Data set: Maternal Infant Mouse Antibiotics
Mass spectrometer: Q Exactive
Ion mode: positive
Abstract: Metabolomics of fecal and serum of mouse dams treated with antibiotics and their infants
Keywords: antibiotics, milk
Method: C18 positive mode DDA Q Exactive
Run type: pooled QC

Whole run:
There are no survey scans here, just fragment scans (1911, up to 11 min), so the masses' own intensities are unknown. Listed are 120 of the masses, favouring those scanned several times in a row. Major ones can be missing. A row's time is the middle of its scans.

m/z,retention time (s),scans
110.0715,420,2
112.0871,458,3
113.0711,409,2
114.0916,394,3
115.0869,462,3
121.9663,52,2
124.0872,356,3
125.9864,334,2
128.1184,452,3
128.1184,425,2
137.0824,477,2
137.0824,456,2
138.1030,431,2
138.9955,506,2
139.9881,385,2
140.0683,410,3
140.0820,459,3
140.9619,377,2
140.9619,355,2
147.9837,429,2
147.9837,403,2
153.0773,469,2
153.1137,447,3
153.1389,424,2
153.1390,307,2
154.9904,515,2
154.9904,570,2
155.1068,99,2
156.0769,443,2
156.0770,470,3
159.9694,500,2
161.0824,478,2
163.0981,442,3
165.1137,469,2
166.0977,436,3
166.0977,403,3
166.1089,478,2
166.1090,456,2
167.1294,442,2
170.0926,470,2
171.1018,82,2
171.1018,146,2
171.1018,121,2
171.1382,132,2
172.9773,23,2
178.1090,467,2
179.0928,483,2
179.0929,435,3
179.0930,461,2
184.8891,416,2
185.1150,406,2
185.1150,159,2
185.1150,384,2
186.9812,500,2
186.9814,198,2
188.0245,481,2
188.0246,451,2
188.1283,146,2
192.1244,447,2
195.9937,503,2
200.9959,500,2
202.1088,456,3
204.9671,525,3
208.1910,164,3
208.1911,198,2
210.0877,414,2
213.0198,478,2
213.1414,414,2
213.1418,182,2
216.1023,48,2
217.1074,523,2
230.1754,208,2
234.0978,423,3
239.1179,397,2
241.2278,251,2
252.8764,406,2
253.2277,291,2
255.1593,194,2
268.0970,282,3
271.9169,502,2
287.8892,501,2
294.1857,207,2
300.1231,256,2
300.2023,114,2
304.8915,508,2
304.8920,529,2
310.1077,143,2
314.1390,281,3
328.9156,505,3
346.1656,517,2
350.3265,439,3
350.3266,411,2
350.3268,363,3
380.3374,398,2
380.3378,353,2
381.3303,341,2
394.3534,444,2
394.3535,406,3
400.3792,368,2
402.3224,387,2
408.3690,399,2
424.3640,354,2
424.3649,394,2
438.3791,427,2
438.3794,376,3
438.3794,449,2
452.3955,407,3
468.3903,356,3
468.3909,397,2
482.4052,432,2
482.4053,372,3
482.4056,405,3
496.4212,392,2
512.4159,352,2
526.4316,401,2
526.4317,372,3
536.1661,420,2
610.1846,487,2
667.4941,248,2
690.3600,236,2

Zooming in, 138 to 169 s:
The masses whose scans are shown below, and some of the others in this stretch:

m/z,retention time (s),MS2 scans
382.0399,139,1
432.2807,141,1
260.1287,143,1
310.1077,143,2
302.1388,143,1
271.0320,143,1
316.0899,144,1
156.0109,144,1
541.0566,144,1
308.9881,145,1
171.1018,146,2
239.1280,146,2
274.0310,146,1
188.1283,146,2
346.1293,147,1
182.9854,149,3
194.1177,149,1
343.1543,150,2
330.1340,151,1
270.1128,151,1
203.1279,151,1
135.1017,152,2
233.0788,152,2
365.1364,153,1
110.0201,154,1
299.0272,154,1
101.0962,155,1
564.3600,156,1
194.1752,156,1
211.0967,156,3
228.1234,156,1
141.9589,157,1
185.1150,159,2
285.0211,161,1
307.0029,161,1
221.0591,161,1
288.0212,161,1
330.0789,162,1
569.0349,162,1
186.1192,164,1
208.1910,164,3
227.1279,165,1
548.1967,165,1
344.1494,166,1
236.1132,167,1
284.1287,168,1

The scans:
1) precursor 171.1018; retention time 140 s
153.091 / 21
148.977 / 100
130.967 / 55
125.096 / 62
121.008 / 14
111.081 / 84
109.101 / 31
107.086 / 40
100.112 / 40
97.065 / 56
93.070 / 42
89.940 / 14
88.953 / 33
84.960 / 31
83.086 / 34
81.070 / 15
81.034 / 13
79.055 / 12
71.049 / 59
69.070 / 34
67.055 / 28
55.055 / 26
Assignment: C9H15O3+; most likely C9H14O3 as [M+H]+. No structure assigned.
Annotated peaks: m/z 153.091 C9H13O2+ (H2O lost); m/z 125.096 C8H13O+ (CH2O2 lost); m/z 111.081 C7H11O+ (C2H4O2 lost); m/z 109.101 C8H13+ (CH2O3 lost); m/z 107.086 C8H11+ (CH2O2 + H2O lost); m/z 97.065 C6H9O+ (C3H6O2 lost); m/z 93.070 C7H9+ (C2H6O3 lost); m/z 83.086 C6H11+ (C3H4O3 lost); m/z 81.070 C6H9+ (C3H6O3 lost); m/z 81.034 C5H5O+ (C4H10O2 lost); m/z 79.055 C6H7+ (C3H8O3 lost); m/z 71.049 C4H7O+; m/z 69.070 C5H9+; m/z 67.055 C5H7+; m/z 55.055 C4H7+

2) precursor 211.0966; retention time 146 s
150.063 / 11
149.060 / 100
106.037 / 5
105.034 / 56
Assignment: C11H15O4+; most likely C11H14O4 as [M+H]+. No structure assigned. Class: Benzene and substituted derivatives.
Annotated peaks: m/z 149.060 C9H9O2+ (C2H6O2 lost); m/z 105.034 C7H5O+
Ranked candidates for C11H14O4 [M+H]+: 2-(2-Hydroxyethoxy)ethyl benzoate, O=C(OCCOCCO)c1ccccc1 (57%); something else (43%)

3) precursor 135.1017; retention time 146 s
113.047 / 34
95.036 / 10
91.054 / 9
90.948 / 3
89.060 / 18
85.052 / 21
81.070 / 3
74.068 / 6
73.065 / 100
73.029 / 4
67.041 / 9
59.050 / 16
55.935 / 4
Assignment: C6H15O3+; most likely C6H14O3 as [M+H]+. No structure assigned. Class: Organooxygen compounds.
Annotated peaks: m/z 89.060 C4H9O2+ (C2H6O lost); m/z 73.065 C4H9O+ (C2H6O2 lost); m/z 73.029 C3H5O2+; m/z 59.050 C3H7O+ (C3H8O2 lost)

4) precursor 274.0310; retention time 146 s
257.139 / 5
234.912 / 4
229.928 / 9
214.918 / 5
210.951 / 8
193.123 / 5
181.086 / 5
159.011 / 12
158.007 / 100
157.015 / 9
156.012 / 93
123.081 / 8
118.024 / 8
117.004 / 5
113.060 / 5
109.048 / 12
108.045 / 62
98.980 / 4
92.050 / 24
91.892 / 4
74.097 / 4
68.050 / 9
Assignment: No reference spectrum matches. No formula scored well. Fragments with one fitting formula: 108.045 C6H6NO+, 92.050 C6H6N+, 68.050 C4H6N+.

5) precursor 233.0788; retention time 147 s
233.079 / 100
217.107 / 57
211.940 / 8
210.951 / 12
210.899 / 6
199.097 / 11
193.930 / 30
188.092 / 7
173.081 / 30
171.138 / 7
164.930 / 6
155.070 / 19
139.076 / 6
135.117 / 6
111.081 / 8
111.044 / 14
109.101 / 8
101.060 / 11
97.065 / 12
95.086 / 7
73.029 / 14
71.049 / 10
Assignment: Ion formula probably C11H14NaO4+. This spectrum alone may not be enough to confirm it.

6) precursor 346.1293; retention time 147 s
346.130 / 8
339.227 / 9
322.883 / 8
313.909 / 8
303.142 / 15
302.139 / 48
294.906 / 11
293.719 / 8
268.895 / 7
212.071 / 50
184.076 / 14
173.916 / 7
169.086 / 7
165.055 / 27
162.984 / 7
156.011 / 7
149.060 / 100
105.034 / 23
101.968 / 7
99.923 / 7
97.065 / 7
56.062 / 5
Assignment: Ion formula probably C18H20NO6+.
Annotated peaks: m/z 346.130 C18H20NO6+ (precursor); m/z 302.139 C17H20NO4+ (CO2 lost); m/z 212.071 C13H10NO2+; m/z 184.076 C12H10NO+; m/z 169.086 C9H13O3+; m/z 165.055 C9H9O3+; m/z 149.060 C9H9O2+; m/z 105.034 C7H5O+; m/z 97.065 C6H9O+

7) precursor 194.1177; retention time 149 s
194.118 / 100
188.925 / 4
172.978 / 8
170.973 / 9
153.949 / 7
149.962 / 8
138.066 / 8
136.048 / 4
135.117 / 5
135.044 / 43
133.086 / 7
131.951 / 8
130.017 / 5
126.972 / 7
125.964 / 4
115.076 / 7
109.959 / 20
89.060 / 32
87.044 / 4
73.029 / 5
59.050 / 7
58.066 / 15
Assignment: Ion formula probably C11H16NO2+.
Annotated peaks: m/z 194.118 C11H16NO2+ (precursor); m/z 135.117 C10H15+ (CHNO2 lost); m/z 135.044 C8H7O2+ (C3H9N lost); m/z 115.076 C6H11O2+ (C5H5N lost); m/z 87.044 C4H7O2+; m/z 73.029 C3H5O2+; m/z 59.050 C3H7O+; m/z 58.066 C3H8N+
Ranked candidates for C11H16NO2 [M]+: (4-carboxyphenyl)methyl-trimethylazanium, C[N+](C)(C)Cc1ccc(C(=O)O)cc1 (26%); (3-carboxyphenyl)methyl-trimethylazanium, C[N+](C)(C)Cc1cccc(C(=O)O)c1 (3%); something else (71%)

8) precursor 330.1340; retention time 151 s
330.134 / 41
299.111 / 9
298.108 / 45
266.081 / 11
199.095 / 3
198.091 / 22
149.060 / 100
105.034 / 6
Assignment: Ion formula probably C18H20NO5+.
Annotated peaks: m/z 330.134 C18H20NO5+ (precursor); m/z 298.108 C17H16NO4+ (CH4O lost); m/z 266.081 C16H12NO3+; m/z 198.091 C13H12NO+; m/z 149.060 C9H9O2+; m/z 105.034 C7H5O+

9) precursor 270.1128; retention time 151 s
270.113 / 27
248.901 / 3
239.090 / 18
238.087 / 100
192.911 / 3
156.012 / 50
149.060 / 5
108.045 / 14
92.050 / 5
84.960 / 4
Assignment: Ion formula probably C16H16NO3+.
Annotated peaks: m/z 270.113 C16H16NO3+ (precursor); m/z 238.087 C15H12NO2+ (CH4O lost); m/z 149.060 C9H9O2+; m/z 108.045 C6H6NO+; m/z 92.050 C6H6N+

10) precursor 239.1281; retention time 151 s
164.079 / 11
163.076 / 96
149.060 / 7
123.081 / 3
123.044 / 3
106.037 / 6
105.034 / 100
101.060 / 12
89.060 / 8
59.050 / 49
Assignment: Ion formula probably C13H19O4+.
Annotated peaks: m/z 163.076 C10H11O2+ (C3H8O2 lost); m/z 149.060 C9H9O2+ (C4H10O2 lost); m/z 105.034 C7H5O+; m/z 101.060 C5H9O2+; m/z 89.060 C4H9O2+; m/z 59.050 C3H7O+

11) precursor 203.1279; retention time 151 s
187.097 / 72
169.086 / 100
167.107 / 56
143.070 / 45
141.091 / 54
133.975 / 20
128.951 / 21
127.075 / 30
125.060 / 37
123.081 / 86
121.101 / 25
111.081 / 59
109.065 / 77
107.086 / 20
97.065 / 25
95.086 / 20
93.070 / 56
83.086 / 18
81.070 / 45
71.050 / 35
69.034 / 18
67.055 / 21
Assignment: C10H19O4+; most likely C10H18O4 as [M+H]+. No structure assigned.
Annotated peaks: m/z 187.097 C9H15O4+ (CH4 lost); m/z 169.086 C9H13O3+; m/z 167.107 C10H15O2+ (2 H2O lost); m/z 143.070 C7H11O3+ (C3H8O lost); m/z 141.091 C8H13O2+ (C2H6O2 lost); m/z 127.075 C7H11O2+ (C3H8O2 lost); m/z 125.060 C7H9O2+; m/z 123.081 C8H11O+; m/z 121.101 C9H13+; m/z 111.081 C7H11O+ (C3H8O3 lost); m/z 109.065 C7H9O+; m/z 107.086 C8H11+; m/z 97.065 C6H9O+; m/z 95.086 C7H11+; m/z 93.070 C7H9+; m/z 83.086 C6H11+; m/z 81.070 C6H9+; m/z 71.050 C4H7O+; m/z 69.034 C4H5O+; m/z 67.055 C5H7+

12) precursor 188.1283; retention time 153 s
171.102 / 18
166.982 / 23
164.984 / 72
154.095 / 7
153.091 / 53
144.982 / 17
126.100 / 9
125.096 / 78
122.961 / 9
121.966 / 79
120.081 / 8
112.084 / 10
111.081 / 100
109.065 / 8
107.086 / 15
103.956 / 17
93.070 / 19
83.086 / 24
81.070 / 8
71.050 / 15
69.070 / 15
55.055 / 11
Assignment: This mass peaks at the same time as that of scan 1, and together they fit one molecule, C9H14O3, as [M+H]+ there and [M+NH4]+ here. The ion is then C9H18NO3+.
Annotated peaks: m/z 171.102 C9H15O3+ (NH3 lost); m/z 153.091 C9H13O2+ (H2O + NH3 lost); m/z 125.096 C8H13O+ (CH5NO2 lost); m/z 111.081 C7H11O+ (C2H7NO2 lost); m/z 109.065 C7H9O+; m/z 107.086 C8H11+; m/z 93.070 C7H9+; m/z 83.086 C6H11+; m/z 81.070 C6H9+; m/z 71.050 C4H7O+; m/z 69.070 C5H9+; m/z 55.055 C4H7+

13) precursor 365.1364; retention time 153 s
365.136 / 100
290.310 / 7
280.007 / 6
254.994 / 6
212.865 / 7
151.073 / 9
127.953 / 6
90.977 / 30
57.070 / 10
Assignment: Ion formula probably C20H22NaO5+. Another ion of the same compound would help confirm this.

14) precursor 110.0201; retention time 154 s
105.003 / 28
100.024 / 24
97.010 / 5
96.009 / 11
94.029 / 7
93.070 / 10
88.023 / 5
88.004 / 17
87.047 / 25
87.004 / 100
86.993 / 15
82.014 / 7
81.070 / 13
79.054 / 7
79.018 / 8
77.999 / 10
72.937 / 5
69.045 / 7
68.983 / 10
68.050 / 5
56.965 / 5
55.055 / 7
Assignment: Likely inorganic or metal-containing ion.

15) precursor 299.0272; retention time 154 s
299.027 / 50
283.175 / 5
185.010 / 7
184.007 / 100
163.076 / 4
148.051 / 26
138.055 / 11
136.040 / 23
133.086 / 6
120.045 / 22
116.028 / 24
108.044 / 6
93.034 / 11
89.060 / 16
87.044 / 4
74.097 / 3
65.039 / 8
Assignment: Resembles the [M+H]+ spectrum of sulfamethizole (Cc1nnc(NS(=O)(=O)c2ccc(N)cc2)s1, m/z 271.0318); the precursor differs by +CO. Ion C10H11N4O3S2+, neutral C10H10N4O3S2. The link is tentative.
Annotated peaks: m/z 299.027 C10H11N4O3S2+ (precursor); m/z 184.007 C7H6NO3S+; m/z 148.051 C7H6N3O+; m/z 138.055 C7H8NO2+; m/z 136.040 C7H6NO2+; m/z 120.045 C7H6NO+; m/z 116.028 C3H6N3S+; m/z 108.044 C6H6NO+; m/z 93.034 C6H5O+; m/z 65.039 C5H5+

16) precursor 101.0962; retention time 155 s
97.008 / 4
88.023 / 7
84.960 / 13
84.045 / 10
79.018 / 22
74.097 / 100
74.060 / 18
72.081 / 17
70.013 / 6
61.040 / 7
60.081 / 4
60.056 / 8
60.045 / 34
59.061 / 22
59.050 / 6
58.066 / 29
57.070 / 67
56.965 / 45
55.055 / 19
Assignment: The ion is C6H13O+. A better scan would help confirm this. Much of the strong signal is not assigned to this ion.

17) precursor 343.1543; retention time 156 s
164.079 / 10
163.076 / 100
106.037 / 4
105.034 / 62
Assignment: Tentatively Di(propylene glycol) dibenzoate, CC(COCC(C)OC(=O)c1ccccc1)OC(=O)c1ccccc1 (C20H22O5, [M+H]+). Class: Benzene and substituted derivatives.
Annotated peaks: m/z 163.076 C10H11O2+; m/z 105.034 C7H5O+
Ranked candidates for C20H22O5 [M+H]+: Di(propylene glycol) dibenzoate, CC(COCC(C)OC(=O)c1ccccc1)OC(=O)c1ccccc1 (61%); 2-(2-benzoyloxypropoxy)propyl benzoate, CC(COC(=O)c1ccccc1)OCC(C)OC(=O)c1ccccc1 (11%); 3-(3-benzoyloxypropoxy)propyl benzoate, O=C(OCCCOCCCOC(=O)c1ccccc1)c1ccccc1 (10%); 2-(1-benzoyloxypropan-2-yloxy)propyl benzoate, CC(COC(=O)c1ccccc1)OC(C)COC(=O)c1ccccc1 (9%); something else (9%)

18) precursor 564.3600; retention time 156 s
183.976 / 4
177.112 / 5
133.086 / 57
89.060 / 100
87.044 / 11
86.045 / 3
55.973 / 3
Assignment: [M+NH4]+ of C24H50O13: dodecaethylene glycol, OCCOCCOCCOCCOCCOCCOCCOCCOCCOCCOCCOCCO. Class: Organooxygen compounds.
Annotated peaks: m/z 177.112 C8H17O4+ from *CCOCCOCCOCCO; m/z 133.086 C6H13O3+ from *CCOCCOCCO; m/z 89.060 C4H9O2+ from *CCOCCO; m/z 87.044 C4H7O2+
Ranked candidates for C24H50O13 [M+NH4]+: dodecaethylene glycol, OCCOCCOCCOCCOCCOCCOCCOCCOCCOCCOCCOCCO (96%); something else (4%)

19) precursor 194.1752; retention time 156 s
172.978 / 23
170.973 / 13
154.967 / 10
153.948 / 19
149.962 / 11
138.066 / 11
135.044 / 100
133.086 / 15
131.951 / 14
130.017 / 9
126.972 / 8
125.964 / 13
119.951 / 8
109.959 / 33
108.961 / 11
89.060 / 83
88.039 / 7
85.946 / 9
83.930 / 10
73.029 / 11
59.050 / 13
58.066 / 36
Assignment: Ion formula probably C9H24NO3+. This spectrum alone may not be enough to confirm it.

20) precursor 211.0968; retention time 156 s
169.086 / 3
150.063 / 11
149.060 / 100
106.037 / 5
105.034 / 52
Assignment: C11H15O4+; most likely C11H14O4 as [M+H]+. No structure assigned. Class: Benzene and substituted derivatives.
Annotated peaks: m/z 149.060 C9H9O2+ (C2H6O2 lost); m/z 105.034 C7H5O+
Ranked candidates for C11H14O4 [M+H]+: 2-(2-Hydroxyethoxy)ethyl benzoate, O=C(OCCOCCO)c1ccccc1 (57%); something else (43%)

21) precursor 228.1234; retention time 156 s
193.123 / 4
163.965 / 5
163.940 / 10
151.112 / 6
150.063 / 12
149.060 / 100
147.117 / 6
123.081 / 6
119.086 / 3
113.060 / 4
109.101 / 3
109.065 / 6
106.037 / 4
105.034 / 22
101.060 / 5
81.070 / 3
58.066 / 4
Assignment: C11H18NO4+; most likely C11H14O4 as [M+NH4]+. No structure assigned. Class: Benzene and substituted derivatives.
Annotated peaks: m/z 151.112 C10H15O+ (CH3NO3 lost); m/z 149.060 C9H9O2+; m/z 123.081 C8H11O+; m/z 109.065 C7H9O+; m/z 105.034 C7H5O+; m/z 101.060 C5H9O2+
Ranked candidates for C11H14O4 [M+NH4]+: 2-(2-Hydroxyethoxy)ethyl benzoate, O=C(OCCOCCO)c1ccccc1 (59%); something else (41%)

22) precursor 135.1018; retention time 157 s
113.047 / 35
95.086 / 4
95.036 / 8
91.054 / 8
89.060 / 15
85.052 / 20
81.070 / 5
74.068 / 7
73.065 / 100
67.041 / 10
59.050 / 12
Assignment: C6H15O3+; most likely C6H14O3 as [M+H]+. No structure assigned. Class: Organooxygen compounds.
Annotated peaks: m/z 89.060 C4H9O2+ (C2H6O lost); m/z 81.070 C6H9+ (3 H2O lost); m/z 73.065 C4H9O+ (C2H6O2 lost); m/z 59.050 C3H7O+ (C3H8O2 lost)

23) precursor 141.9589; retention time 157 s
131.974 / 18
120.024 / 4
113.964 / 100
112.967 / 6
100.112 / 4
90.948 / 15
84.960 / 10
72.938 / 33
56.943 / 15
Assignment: Likely inorganic or metal-containing ion.

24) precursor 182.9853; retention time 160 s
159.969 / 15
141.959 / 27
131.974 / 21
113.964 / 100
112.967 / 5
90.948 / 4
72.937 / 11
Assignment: Likely inorganic or metal-containing ion.

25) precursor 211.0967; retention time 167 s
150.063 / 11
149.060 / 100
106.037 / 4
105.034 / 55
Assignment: [M+H]+ of C11H14O4; a weak lead is 2-(2-Hydroxyethoxy)ethyl benzoate, O=C(OCCOCCO)c1ccccc1 or something close to it. Class: Benzene and substituted derivatives.
Annotated peaks: m/z 149.060 C9H9O2+ (C2H6O2 lost); m/z 105.034 C7H5O+
Ranked candidates for C11H14O4 [M+H]+: 2-(2-Hydroxyethoxy)ethyl benzoate, O=C(OCCOCCO)c1ccccc1 (29%); something else (71%)

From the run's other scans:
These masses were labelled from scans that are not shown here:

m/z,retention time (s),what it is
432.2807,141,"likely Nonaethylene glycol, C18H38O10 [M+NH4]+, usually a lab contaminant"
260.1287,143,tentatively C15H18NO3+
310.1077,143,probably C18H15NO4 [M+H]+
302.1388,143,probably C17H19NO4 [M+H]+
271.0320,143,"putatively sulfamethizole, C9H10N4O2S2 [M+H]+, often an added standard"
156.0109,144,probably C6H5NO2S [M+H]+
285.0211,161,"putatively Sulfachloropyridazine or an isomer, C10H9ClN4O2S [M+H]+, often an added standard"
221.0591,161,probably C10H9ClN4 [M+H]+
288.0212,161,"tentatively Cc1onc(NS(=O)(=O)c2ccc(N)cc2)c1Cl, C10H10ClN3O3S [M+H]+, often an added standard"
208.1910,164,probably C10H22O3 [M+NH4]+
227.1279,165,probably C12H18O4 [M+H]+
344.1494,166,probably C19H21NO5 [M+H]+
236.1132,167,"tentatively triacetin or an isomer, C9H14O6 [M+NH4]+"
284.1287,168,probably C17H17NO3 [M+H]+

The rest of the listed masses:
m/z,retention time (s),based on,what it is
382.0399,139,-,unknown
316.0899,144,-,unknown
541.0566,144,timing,"probably [2M+H]+ of the molecule that gives 271.0320 (putatively sulfamethizole), often an added standard"
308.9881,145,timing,"probably [M+K]+ of the molecule that gives 271.0320 (putatively sulfamethizole), often an added standard"
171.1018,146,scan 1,probably C9H14O3 [M+H]+
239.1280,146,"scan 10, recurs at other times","tentatively C13H19O4+ (perhaps background, or a peak's tail)"
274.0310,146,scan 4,unknown
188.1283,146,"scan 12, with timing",probably [M+NH4]+ of the molecule that gives 171.1018 (C9H14O3)
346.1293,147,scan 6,tentatively C18H20NO6+
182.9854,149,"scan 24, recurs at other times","probably an inorganic or metal-containing ion (perhaps background, or a peak's tail)"
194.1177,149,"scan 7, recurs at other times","tentatively C11H16NO2+ (perhaps background, or a peak's tail)"
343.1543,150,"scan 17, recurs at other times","tentatively Di(propylene glycol) dibenzoate, C20H22O5 [M+H]+, usually a lab contaminant (perhaps background, or a peak's tail)"
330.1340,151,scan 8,tentatively C18H20NO5+
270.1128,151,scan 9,tentatively C16H16NO3+
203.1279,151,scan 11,probably C10H18O4 [M+H]+
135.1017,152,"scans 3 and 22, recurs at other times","probably C6H14O3 [M+H]+ (perhaps background, or a peak's tail)"
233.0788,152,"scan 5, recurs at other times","tentatively C11H14NaO4+ (perhaps background, or a peak's tail)"
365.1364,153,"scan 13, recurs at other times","tentatively C20H22NaO5+ (perhaps background, or a peak's tail)"
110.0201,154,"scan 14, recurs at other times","probably an inorganic or metal-containing ion (perhaps background, or a peak's tail)"
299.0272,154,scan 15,probably C10H10N4O3S2 [M+H]+
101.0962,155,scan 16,probably C6H13O+ (the spectrum may be mixed)
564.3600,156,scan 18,"dodecaethylene glycol, C24H50O13 [M+NH4]+, usually a lab contaminant"
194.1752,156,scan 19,tentatively C9H24NO3+
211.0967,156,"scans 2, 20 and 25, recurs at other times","tentatively 2-(2-Hydroxyethoxy)ethyl benzoate or an isomer, C11H14O4 [M+H]+, usually a lab contaminant (perhaps background, or a peak's tail)"
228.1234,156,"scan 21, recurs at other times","probably C11H14O4 [M+NH4]+ (perhaps background, or a peak's tail)"
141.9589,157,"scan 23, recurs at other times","probably an inorganic or metal-containing ion (perhaps background, or a peak's tail)"
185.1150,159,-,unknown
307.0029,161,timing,"probably [M+Na]+ of the molecule that gives 285.0211 (putatively Sulfachloropyridazine or an isomer), often an added standard"
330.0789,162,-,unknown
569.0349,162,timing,"probably [2M+H]+ of the molecule that gives 285.0211 (putatively Sulfachloropyridazine or an isomer), often an added standard"
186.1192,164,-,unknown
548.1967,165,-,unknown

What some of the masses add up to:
- At 143 s, 3 masses probably come from one molecule, putatively sulfamethizole (C9H10N4O2S2), often an added standard: 271.0320 [M+H]+, 308.9881 [M+K]+ and 541.0566 [2M+H]+.
- At 146 s, 2 masses probably come from one molecule, C9H14O3: 171.1018 [M+H]+ and 188.1283 [M+NH4]+.
- At 161 s, 3 masses probably come from one molecule, putatively Sulfachloropyridazine or an isomer (C10H9ClN4O2S), often an added standard: 285.0211 [M+H]+, 307.0029 [M+Na]+ and 569.0349 [2M+H]+.